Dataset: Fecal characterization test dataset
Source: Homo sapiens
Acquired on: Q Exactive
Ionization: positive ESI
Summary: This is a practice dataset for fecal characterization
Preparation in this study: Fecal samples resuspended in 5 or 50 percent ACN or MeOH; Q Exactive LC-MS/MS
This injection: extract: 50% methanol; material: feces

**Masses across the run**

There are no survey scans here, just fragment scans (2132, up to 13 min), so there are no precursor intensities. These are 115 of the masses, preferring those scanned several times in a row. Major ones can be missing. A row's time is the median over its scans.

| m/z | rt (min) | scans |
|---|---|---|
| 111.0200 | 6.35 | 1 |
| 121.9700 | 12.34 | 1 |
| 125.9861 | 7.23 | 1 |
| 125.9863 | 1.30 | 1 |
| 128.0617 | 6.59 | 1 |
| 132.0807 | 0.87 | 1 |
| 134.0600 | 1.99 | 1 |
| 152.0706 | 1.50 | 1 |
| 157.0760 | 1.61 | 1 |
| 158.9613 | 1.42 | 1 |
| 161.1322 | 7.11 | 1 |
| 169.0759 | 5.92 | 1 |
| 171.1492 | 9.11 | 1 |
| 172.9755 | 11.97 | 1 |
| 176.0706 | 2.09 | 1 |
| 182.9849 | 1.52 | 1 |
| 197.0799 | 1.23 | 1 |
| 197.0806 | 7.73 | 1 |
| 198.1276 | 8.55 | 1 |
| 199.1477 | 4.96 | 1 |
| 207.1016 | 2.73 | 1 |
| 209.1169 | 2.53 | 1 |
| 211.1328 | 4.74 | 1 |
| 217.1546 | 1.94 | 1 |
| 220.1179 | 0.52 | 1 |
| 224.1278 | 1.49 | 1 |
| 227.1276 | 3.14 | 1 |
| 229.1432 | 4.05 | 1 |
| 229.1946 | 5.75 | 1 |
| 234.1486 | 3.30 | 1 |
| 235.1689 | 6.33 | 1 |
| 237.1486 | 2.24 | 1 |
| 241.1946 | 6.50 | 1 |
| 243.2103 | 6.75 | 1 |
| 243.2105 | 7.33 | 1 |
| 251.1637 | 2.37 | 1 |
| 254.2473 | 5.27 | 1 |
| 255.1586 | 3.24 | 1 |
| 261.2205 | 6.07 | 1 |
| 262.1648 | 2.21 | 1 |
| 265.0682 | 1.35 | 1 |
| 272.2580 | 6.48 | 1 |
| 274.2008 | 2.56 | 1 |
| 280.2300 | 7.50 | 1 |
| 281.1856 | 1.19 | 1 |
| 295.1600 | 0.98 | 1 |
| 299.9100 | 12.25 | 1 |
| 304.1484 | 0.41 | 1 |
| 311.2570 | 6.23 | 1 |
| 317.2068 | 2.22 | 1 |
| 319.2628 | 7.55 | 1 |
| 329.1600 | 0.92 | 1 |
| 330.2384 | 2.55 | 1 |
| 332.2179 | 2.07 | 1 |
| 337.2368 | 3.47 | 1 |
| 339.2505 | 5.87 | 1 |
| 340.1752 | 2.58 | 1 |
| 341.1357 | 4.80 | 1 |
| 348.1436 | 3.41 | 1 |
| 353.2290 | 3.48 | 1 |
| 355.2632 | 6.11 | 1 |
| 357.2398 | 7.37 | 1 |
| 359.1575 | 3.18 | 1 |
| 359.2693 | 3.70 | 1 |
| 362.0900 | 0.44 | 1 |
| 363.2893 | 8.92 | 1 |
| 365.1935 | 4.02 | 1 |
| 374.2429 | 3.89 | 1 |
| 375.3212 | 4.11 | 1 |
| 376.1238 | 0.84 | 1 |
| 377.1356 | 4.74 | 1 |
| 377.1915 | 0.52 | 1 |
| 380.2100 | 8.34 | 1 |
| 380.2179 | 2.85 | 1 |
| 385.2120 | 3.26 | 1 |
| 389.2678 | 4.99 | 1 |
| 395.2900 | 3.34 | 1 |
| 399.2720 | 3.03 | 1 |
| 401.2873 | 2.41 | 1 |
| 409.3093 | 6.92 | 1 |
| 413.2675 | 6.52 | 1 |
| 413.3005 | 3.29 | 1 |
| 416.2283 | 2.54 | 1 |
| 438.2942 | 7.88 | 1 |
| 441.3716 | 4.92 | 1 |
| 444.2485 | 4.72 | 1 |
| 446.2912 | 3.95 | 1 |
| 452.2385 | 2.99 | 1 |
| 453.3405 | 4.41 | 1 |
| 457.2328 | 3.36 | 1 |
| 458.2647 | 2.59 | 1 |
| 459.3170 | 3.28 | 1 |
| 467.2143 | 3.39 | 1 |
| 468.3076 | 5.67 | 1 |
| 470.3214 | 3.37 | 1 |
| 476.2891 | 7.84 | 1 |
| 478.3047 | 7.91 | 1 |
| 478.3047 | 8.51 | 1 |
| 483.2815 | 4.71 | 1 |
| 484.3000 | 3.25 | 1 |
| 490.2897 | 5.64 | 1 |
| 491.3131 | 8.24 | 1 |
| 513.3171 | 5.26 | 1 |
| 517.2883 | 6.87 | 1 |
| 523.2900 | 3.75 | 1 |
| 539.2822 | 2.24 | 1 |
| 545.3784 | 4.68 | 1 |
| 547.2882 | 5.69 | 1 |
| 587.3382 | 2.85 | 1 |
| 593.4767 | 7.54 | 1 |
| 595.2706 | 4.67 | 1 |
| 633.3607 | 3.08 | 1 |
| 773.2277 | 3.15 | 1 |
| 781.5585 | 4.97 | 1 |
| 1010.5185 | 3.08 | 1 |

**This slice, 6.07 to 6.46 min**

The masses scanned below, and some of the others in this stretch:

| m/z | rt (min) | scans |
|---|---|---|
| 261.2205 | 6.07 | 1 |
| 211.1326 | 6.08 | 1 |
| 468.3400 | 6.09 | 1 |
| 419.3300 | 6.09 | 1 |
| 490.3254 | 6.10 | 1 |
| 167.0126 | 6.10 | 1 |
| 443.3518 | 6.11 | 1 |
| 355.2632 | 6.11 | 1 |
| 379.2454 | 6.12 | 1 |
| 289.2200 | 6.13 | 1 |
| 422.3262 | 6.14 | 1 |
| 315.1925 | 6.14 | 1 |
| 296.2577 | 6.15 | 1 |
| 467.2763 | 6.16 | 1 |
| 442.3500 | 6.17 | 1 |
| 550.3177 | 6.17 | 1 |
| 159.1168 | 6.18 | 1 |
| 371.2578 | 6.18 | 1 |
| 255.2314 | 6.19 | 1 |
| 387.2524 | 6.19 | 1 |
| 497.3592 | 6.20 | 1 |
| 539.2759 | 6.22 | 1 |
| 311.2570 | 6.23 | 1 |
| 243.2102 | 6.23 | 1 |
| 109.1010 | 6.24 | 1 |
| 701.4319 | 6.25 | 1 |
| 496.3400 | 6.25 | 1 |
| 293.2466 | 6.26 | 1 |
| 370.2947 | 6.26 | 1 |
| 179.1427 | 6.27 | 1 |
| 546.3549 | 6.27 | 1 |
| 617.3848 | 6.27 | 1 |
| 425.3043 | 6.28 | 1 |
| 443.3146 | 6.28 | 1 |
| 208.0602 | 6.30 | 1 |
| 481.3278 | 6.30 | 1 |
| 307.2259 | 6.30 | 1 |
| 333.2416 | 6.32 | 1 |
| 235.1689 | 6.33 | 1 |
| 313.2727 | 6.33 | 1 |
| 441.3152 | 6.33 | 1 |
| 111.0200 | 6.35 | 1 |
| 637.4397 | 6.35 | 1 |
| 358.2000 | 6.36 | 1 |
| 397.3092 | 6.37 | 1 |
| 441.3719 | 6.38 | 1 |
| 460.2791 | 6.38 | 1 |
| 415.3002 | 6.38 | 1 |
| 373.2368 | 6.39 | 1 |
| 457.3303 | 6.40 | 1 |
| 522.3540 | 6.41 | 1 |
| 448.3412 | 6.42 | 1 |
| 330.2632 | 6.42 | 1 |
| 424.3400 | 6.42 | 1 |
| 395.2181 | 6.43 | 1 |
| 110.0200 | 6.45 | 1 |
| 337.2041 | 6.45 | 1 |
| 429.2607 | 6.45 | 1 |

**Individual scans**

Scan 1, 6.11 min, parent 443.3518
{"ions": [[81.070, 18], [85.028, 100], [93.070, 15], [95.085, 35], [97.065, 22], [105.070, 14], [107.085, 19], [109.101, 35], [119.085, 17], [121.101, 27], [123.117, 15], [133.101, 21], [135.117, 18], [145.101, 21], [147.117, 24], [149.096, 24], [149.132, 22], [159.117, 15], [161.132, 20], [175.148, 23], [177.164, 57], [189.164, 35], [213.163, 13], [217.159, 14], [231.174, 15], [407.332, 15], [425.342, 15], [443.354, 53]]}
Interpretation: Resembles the [M+H]+ spectrum of 22-Hydoxy-2-hopen-1-one (CC(C)(O)C1CCC2(C)C1CCC1(C)C2CCC2C3(C)C(=O)C=CC(C)(C)C3CCC21C, m/z 441.3727); the precursor differs by +O -CH2. (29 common, 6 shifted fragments) Formula C29H46O3, [M+H]+. The link is tentative.
Peak formulas, by exact mass:
443.354 precursor
425.342 C29H45O2+ (H2O lost)
407.332 C29H43O+ (2 H2O lost)
217.159 C15H21O+
213.163 C16H21+
189.164 C14H21+
177.164 C13H21+
175.148 C13H19+
161.132 C12H17+
159.117 C12H15+
149.132 C11H17+
149.096 C10H13O+
147.117 C11H15+
145.101 C11H13+
135.117 C10H15+
133.101 C10H13+
123.117 C9H15+
121.101 C9H13+
119.085 C9H11+
109.101 C8H13+
107.085 C8H11+
105.070 C8H9+
97.065 C6H9O+
95.085 C7H11+
93.070 C7H9+
81.070 C6H9+

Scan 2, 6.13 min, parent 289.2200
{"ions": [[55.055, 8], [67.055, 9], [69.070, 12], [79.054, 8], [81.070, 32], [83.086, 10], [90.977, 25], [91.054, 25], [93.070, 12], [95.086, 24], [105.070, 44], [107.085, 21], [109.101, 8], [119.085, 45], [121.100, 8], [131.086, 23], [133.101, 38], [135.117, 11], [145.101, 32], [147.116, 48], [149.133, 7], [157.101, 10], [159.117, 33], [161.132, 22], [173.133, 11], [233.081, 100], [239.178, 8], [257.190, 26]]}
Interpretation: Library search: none. No formula scored well. Small ions: 83.086 C6H11+, 81.070 C6H9+, 79.054 C6H7+, 69.070 C5H9+, 67.055 C5H7+, 55.055 C4H7+.

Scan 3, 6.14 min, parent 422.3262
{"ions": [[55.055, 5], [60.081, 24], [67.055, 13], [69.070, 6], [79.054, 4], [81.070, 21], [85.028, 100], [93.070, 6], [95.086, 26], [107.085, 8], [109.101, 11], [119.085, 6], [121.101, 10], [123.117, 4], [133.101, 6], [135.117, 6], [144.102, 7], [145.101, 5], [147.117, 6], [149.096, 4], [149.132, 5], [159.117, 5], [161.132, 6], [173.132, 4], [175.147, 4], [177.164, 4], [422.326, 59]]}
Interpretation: [M+H]+ of CAR 18:3, C25H43NO4 (rule-based lipid annotation).
Peak formulas, by exact mass:
422.326 precursor
175.147 C13H19+
161.132 C12H17+
159.117 C12H15+
149.132 C11H17+
149.096 C10H13O+
147.117 C11H15+
145.101 C11H13+
144.102 C7H14NO2+
135.117 C10H15+
133.101 C10H13+
123.117 C9H15+
121.101 C9H13+
119.085 C9H11+
109.101 C8H13+
107.085 C8H11+
95.086 C7H11+
93.070 C7H9+
85.028 C4H5O2+
81.070 C6H9+
69.070 C5H9+
67.055 C5H7+
60.081 C3H10N+
55.055 C4H7+

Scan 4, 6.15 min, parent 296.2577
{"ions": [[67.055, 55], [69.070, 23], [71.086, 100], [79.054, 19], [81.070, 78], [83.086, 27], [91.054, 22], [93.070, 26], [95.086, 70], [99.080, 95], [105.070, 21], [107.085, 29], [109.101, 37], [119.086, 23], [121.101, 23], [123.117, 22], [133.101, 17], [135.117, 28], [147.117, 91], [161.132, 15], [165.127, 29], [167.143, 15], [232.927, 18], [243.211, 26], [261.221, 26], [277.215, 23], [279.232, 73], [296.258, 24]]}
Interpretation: Ion formula C18H34NO2+; adduct and structure open.
Peak formulas, by exact mass:
296.258 precursor
279.232 C18H31O2+ (NH3 lost)
261.221 C18H29O+ (H2O + NH3 lost)
243.211 C18H27+ (2 H2O + NH3 lost)
167.143 C11H19O+
165.127 C11H17O+
161.132 C12H17+
147.117 C11H15+
135.117 C10H15+
133.101 C10H13+
123.117 C9H15+
121.101 C9H13+
119.086 C9H11+
109.101 C8H13+
107.085 C8H11+
105.070 C8H9+
99.080 C6H11O+
95.086 C7H11+
93.070 C7H9+
91.054 C7H7+
83.086 C6H11+
81.070 C6H9+
79.054 C6H7+
71.086 C5H11+
69.070 C5H9+
67.055 C5H7+

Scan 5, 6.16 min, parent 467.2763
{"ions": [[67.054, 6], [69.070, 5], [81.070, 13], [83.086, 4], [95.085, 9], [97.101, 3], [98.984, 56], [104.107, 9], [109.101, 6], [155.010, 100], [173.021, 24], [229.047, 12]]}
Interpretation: Ion formula C22H44O8P+; adduct and structure open.
Peak formulas, by exact mass:
229.047 C6H14O7P+
173.021 C3H10O6P+
155.010 C3H8O5P+
109.101 C8H13+
98.984 H4O4P+
95.085 C7H11+
83.086 C6H11+
81.070 C6H9+
69.070 C5H9+
67.054 C5H7+

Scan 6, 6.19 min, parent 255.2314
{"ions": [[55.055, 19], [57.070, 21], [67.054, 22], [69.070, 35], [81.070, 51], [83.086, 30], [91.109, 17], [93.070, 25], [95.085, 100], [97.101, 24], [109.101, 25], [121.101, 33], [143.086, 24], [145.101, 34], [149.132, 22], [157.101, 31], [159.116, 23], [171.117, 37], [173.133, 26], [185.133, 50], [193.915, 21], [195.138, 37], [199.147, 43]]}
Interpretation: Ion formula C16H31O2+; adduct and structure open.
Peak formulas, by exact mass:
121.101 C9H13+
109.101 C8H13+
97.101 C7H13+
95.085 C7H11+
93.070 C7H9+
83.086 C6H11+
81.070 C6H9+
69.070 C5H9+
67.054 C5H7+
57.070 C4H9+
55.055 C4H7+

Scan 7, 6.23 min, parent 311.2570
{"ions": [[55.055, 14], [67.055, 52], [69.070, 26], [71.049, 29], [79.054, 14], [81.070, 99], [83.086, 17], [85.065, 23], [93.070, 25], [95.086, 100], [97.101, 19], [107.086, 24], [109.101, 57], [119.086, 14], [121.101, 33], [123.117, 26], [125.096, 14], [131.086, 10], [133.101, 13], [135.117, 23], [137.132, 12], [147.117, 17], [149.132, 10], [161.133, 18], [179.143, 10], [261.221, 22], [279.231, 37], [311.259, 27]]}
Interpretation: Ion formula C19H35O3+; adduct and structure open. Class: Fatty Acyls.
Peak formulas, by exact mass:
311.259 precursor
279.231 C18H31O2+ (CH4O lost)
261.221 C18H29O+
179.143 C12H19O+
161.133 C12H17+
149.132 C11H17+
147.117 C11H15+
137.132 C10H17+
135.117 C10H15+
133.101 C10H13+
131.086 C10H11+
125.096 C8H13O+
123.117 C9H15+
121.101 C9H13+
119.086 C9H11+
109.101 C8H13+
107.086 C8H11+
97.101 C7H13+
95.086 C7H11+
93.070 C7H9+
85.065 C5H9O+
83.086 C6H11+
81.070 C6H9+
79.054 C6H7+
71.049 C4H7O+
69.070 C5H9+
67.055 C5H7+
55.055 C4H7+

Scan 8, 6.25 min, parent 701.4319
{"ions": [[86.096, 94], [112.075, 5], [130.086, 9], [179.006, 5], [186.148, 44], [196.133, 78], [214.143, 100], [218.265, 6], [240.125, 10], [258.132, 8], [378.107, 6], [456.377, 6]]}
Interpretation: Likely formula C34H57N3O11 ([M+NH4]+, ion C34H61N4O11+).
Structure candidates for C34H57N3O11 [M+NH4]+, most likely first:
CCC(C(=O)O)C1C(=O)OC(C(C)C)C(=O)N(C)C(C(C)C)C(=O)OC(C(C)C)C(=O)N(C)C(C(C)C)C(=O)OC(C(C)C)C(=O)N1C (in silico) 0.06
CC(C)C1OC(=O)C(C(C)C)N(C)C(=O)C(C(C)C)OC(=O)C(C(C)CC(=O)O)N(C)C(=O)C(C(C)C)OC(=O)C(C(C)C)N(C)C1=O (in silico) 0.04
CCC(C(=O)O)C1OC(=O)C(C(C)C)N(C)C(=O)C(C(C)C)OC(=O)C(C(C)C)N(C)C(=O)C(C(C)C)OC(=O)C(C(C)C)N(C)C1=O (in silico) 0.03
none of these 0.87
Peak formulas, by exact mass:
378.107 C20H16N3O5+
240.125 C15H16N2O+•
214.143 C11H20NO3+
196.133 C11H18NO2+
186.148 C10H20NO2+
130.086 C6H12NO2+
112.075 C6H10NO+
86.096 C5H12N+

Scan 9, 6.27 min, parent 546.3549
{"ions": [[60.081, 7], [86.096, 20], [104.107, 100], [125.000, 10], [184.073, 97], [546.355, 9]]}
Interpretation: LPC 20:3, C28H52NO7P, [M+H]+; lysophosphatidylcholine by its class-specific fragments. The chain is known only by its carbons and double bonds.
Peak formulas, by exact mass:
546.355 precursor
184.073 C5H15NO4P+
125.000 C2H6O4P+
104.107 C5H14NO+
86.096 C5H12N+
60.081 C3H10N+

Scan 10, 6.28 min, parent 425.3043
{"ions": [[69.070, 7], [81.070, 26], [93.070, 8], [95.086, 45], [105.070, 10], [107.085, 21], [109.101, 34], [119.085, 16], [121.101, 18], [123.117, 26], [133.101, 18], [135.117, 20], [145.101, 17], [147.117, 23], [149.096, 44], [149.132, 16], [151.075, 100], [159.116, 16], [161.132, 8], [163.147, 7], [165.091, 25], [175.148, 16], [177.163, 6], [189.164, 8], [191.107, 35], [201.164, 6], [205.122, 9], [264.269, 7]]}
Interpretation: Ion formula C28H41O3+; adduct and structure open.
Peak formulas, by exact mass:
205.122 C13H17O2+
201.164 C15H21+
191.107 C12H15O2+
189.164 C14H21+
175.148 C13H19+
165.091 C10H13O2+
163.147 C12H19+
161.132 C12H17+
159.116 C12H15+
151.075 C9H11O2+
149.132 C11H17+
149.096 C10H13O+
147.117 C11H15+
145.101 C11H13+
135.117 C10H15+
133.101 C10H13+
123.117 C9H15+
121.101 C9H13+
119.085 C9H11+
109.101 C8H13+
107.085 C8H11+
105.070 C8H9+
95.086 C7H11+
93.070 C7H9+
81.070 C6H9+
69.070 C5H9+

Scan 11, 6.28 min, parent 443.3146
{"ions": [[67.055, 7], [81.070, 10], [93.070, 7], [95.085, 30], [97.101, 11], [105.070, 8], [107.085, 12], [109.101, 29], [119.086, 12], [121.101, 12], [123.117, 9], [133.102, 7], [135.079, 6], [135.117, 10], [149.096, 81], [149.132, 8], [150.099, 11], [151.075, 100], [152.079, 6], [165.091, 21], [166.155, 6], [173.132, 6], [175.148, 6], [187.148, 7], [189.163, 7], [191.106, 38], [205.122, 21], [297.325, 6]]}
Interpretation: Ion formula C28H43O4+; adduct and structure open.
Peak formulas, by exact mass:
205.122 C13H17O2+
191.106 C12H15O2+
189.163 C14H21+
187.148 C14H19+
175.148 C13H19+
173.132 C13H17+
165.091 C10H13O2+
151.075 C9H11O2+
149.132 C11H17+
149.096 C10H13O+
135.117 C10H15+
135.079 C9H11O+
133.102 C10H13+
123.117 C9H15+
121.101 C9H13+
119.086 C9H11+
109.101 C8H13+
107.085 C8H11+
105.070 C8H9+
97.101 C7H13+
95.085 C7H11+
93.070 C7H9+
81.070 C6H9+
67.055 C5H7+

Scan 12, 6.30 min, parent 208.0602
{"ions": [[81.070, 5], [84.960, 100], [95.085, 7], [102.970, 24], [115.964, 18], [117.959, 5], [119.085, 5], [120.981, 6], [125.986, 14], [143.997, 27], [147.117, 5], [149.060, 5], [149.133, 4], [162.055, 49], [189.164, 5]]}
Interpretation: Best ion formula, uncertain: C10H10NO4+. The call may need more than this one scan. Some main peaks are unassigned, so the spectrum may be mixed.

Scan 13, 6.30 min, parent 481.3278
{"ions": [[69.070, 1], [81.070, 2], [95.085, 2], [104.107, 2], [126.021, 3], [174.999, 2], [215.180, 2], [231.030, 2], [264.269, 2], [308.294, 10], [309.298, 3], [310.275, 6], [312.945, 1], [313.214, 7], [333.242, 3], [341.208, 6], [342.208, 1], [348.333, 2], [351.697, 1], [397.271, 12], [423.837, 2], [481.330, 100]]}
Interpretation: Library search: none. No formula scored well. Small ions: 104.107 C5H14NO+, 95.085 C7H11+, 81.070 C6H9+, 69.070 C5H9+.

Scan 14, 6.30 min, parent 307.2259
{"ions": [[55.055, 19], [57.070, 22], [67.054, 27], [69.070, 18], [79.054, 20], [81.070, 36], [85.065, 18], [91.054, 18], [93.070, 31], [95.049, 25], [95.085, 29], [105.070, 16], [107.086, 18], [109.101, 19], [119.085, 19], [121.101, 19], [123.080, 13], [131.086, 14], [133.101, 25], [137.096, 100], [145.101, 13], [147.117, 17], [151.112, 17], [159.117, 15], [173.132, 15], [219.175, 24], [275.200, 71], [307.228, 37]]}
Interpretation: Ion formula C19H31O3+; adduct and structure open.
Peak formulas, by exact mass:
307.228 precursor
275.200 C18H27O2+ (CH4O lost)
219.175 C15H23O+ (C4H8O2 lost)
173.132 C13H17+
159.117 C12H15+
151.112 C10H15O+
147.117 C11H15+
145.101 C11H13+
137.096 C9H13O+
133.101 C10H13+
131.086 C10H11+
123.080 C8H11O+
121.101 C9H13+
119.085 C9H11+
109.101 C8H13+
107.086 C8H11+
105.070 C8H9+
95.085 C7H11+
95.049 C6H7O+
93.070 C7H9+
91.054 C7H7+
85.065 C5H9O+
81.070 C6H9+
79.054 C6H7+
69.070 C5H9+
67.054 C5H7+
57.070 C4H9+
55.055 C4H7+

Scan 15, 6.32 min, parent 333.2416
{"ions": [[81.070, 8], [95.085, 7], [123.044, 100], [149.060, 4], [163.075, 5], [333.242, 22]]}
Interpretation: Ion formula C21H33O3+; adduct and structure open.
Peak formulas, by exact mass:
333.242 precursor
163.075 C10H11O2+
149.060 C9H9O2+
123.044 C7H7O2+
95.085 C7H11+
81.070 C6H9+

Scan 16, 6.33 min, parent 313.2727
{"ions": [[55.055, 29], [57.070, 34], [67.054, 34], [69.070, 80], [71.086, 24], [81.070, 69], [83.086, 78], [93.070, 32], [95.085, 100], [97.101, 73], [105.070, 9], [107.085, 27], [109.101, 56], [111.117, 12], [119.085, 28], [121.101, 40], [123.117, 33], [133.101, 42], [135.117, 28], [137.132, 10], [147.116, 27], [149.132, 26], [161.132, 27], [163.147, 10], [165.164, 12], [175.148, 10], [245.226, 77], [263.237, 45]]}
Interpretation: Ion formula C19H37O3+; adduct and structure open. May be an in-source fragment.
Peak formulas, by exact mass:
263.237 C18H31O+
245.226 C18H29+
165.164 C12H21+
163.147 C12H19+
161.132 C12H17+
149.132 C11H17+
147.116 C11H15+
137.132 C10H17+
135.117 C10H15+
133.101 C10H13+
123.117 C9H15+
121.101 C9H13+
119.085 C9H11+
111.117 C8H15+
109.101 C8H13+
107.085 C8H11+
105.070 C8H9+
97.101 C7H13+
95.085 C7H11+
93.070 C7H9+
83.086 C6H11+
81.070 C6H9+
71.086 C5H11+
69.070 C5H9+
67.054 C5H7+
57.070 C4H9+
55.055 C4H7+

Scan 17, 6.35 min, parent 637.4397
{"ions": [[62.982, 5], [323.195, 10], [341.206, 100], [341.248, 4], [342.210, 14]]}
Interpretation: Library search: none. Candidate ion formulas, none certain: C35H61N2O8+, score 0.08.

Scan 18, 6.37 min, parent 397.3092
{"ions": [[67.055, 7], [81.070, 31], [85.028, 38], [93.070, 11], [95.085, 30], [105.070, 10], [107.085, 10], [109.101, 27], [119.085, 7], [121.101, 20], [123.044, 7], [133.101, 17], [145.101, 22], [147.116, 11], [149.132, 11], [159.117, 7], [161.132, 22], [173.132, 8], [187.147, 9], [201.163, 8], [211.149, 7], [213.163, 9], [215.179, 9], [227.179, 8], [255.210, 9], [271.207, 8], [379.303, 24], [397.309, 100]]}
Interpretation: Ion formula C27H41O2+; adduct and structure open.
Peak formulas, by exact mass:
397.309 precursor
255.210 C19H27+
227.179 C17H23+
215.179 C16H23+
213.163 C16H21+
211.149 C16H19+
201.163 C15H21+
173.132 C13H17+
161.132 C12H17+
159.117 C12H15+
149.132 C11H17+
147.116 C11H15+
145.101 C11H13+
133.101 C10H13+
123.044 C7H7O2+
121.101 C9H13+
119.085 C9H11+
109.101 C8H13+
107.085 C8H11+
105.070 C8H9+
95.085 C7H11+
93.070 C7H9+
85.028 C4H5O2+
81.070 C6H9+
67.055 C5H7+

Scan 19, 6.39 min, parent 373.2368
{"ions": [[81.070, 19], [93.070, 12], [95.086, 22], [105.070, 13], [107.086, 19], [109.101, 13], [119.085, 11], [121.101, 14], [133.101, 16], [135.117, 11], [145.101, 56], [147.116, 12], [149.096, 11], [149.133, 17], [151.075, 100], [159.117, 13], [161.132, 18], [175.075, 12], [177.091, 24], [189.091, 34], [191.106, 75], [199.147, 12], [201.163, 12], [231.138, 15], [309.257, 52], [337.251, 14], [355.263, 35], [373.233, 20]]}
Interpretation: Ion formula C23H33O4+; adduct and structure open.
Peak formulas, by exact mass:
373.233 precursor
231.138 C15H19O2+
201.163 C15H21+
199.147 C15H19+
191.106 C12H15O2+
189.091 C12H13O2+
177.091 C11H13O2+
175.075 C11H11O2+
161.132 C12H17+
159.117 C12H15+
151.075 C9H11O2+
149.133 C11H17+
149.096 C10H13O+
147.116 C11H15+
145.101 C11H13+
135.117 C10H15+
133.101 C10H13+
121.101 C9H13+
119.085 C9H11+
109.101 C8H13+
107.086 C8H11+
105.070 C8H9+
95.086 C7H11+
93.070 C7H9+
81.070 C6H9+

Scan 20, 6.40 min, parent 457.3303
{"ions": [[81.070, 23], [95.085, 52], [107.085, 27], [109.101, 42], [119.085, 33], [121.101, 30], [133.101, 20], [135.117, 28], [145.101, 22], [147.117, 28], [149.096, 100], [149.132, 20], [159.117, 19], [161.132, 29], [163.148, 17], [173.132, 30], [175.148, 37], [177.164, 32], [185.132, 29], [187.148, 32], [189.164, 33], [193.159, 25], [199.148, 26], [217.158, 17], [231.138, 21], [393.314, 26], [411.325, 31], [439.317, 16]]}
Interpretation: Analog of Betulonic acid (C=C(C)C1CCC2(C(=O)O)CCC3(C)C(CCC4C5(C)CCC(=O)C(C)(C)C5CCC43C)C12); mass difference +1.9793, +O -CH2. (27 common, 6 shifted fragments) That gives C29H44O4 ([M+H]+). The scaffold is a hypothesis.
Peak formulas, by exact mass:
411.325 C28H43O2+ (CH2O2 lost)
393.314 C28H41O+ (CH2O2 + H2O lost)
217.158 C15H21O+
193.159 C13H21O+
189.164 C14H21+
187.148 C14H19+
185.132 C14H17+
177.164 C13H21+
175.148 C13H19+
173.132 C13H17+
163.148 C12H19+
161.132 C12H17+
159.117 C12H15+
149.132 C11H17+
149.096 C10H13O+
147.117 C11H15+
145.101 C11H13+
135.117 C10H15+
133.101 C10H13+
121.101 C9H13+
119.085 C9H11+
109.101 C8H13+
107.085 C8H11+
95.085 C7H11+
81.070 C6H9+

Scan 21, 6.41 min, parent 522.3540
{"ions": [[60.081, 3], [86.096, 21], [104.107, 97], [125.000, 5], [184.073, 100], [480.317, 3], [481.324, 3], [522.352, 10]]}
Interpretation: [M+H]+ of LPC 18:1, C26H52NO7P (rule-based lipid annotation). The chain is known only by its carbons and double bonds.
Peak formulas, by exact mass:
522.352 precursor
184.073 C5H15NO4P+
125.000 C2H6O4P+
104.107 C5H14NO+
86.096 C5H12N+

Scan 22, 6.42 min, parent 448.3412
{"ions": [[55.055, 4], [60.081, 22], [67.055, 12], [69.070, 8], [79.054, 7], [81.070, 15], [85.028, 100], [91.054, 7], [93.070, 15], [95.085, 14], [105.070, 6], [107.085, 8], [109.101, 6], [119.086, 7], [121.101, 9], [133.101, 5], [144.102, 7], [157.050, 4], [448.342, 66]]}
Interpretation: Lipid CAR 20:4 (C27H45NO4, [M+H]+), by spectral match.
Peak formulas, by exact mass:
448.342 precursor
157.050 C7H9O4+
144.102 C7H14NO2+
133.101 C10H13+
121.101 C9H13+
119.086 C9H11+
109.101 C8H13+
107.085 C8H11+
105.070 C8H9+
95.085 C7H11+
93.070 C7H9+
91.054 C7H7+
85.028 C4H5O2+
81.070 C6H9+
79.054 C6H7+
69.070 C5H9+
67.055 C5H7+
60.081 C3H10N+
55.055 C4H7+

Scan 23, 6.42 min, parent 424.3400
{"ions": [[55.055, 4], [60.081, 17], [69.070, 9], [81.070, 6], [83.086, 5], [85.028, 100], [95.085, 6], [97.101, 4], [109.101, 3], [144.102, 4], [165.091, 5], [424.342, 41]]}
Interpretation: Ion formula C25H46NO4+; adduct and structure open. Class: Fatty Acyls.
Peak formulas, by exact mass:
424.342 precursor
165.091 C10H13O2+
95.085 C7H11+
85.028 C4H5O2+
83.086 C6H11+
81.070 C6H9+
69.070 C5H9+
60.081 C3H10N+

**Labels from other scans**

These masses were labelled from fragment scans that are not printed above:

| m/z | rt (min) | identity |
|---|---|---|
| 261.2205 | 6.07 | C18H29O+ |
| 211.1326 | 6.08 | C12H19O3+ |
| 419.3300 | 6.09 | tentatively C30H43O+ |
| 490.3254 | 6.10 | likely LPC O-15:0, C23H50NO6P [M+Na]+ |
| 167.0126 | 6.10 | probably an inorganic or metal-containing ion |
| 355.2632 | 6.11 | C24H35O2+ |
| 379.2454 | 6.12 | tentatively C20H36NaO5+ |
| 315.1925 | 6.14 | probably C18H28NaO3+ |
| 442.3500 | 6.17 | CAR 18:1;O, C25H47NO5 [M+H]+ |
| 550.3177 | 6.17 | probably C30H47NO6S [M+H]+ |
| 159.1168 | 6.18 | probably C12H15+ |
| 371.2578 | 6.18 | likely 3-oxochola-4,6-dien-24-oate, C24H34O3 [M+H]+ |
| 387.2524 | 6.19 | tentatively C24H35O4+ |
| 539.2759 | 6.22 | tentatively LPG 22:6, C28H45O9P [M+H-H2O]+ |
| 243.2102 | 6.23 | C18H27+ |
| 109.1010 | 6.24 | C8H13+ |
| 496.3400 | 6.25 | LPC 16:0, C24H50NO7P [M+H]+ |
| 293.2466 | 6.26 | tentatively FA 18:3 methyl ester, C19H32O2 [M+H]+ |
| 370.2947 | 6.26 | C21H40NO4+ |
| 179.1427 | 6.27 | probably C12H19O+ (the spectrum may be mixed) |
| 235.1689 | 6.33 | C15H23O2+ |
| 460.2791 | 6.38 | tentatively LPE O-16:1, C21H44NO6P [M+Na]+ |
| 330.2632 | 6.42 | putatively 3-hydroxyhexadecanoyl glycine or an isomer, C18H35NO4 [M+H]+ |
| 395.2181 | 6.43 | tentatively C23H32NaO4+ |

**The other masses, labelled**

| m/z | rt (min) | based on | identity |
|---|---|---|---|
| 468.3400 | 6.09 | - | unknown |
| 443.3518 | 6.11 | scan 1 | probably C29H46O3 [M+H]+ |
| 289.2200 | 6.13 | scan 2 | unknown |
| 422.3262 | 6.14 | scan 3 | CAR 18:3, C25H43NO4 [M+H]+ |
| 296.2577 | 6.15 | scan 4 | C18H34NO2+ |
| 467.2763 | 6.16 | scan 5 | C22H44O8P+ |
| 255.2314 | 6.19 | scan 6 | C16H31O2+ |
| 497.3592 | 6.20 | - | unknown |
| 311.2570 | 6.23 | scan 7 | C19H35O3+ |
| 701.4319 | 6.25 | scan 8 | probably C34H57N3O11 [M+NH4]+ |
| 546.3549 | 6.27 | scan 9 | LPC 20:3, C28H52NO7P [M+H]+ |
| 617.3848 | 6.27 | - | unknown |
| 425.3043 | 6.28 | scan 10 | C28H41O3+ |
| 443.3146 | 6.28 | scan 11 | C28H43O4+ |
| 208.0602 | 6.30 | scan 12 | tentatively C10H10NO4+ (the spectrum may be mixed) |
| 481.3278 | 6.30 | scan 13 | unknown |
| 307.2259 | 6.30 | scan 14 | C19H31O3+ |
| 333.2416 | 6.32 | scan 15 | C21H33O3+ |
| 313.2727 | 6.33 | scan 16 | C19H37O3+ |
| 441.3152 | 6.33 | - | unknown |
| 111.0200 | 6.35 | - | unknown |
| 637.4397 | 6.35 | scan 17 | unknown |
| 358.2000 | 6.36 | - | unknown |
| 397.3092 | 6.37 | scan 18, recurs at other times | C27H41O2+ (perhaps background, or a peak's tail) |
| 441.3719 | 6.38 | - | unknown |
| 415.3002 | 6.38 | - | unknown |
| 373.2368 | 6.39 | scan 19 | C23H33O4+ |
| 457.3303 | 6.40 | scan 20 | probably C29H44O4 [M+H]+ |
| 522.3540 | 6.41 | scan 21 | LPC 18:1, C26H52NO7P [M+H]+ |
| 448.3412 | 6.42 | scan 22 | putatively CAR 20:4, C27H45NO4 [M+H]+ |
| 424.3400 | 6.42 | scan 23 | C25H46NO4+ |
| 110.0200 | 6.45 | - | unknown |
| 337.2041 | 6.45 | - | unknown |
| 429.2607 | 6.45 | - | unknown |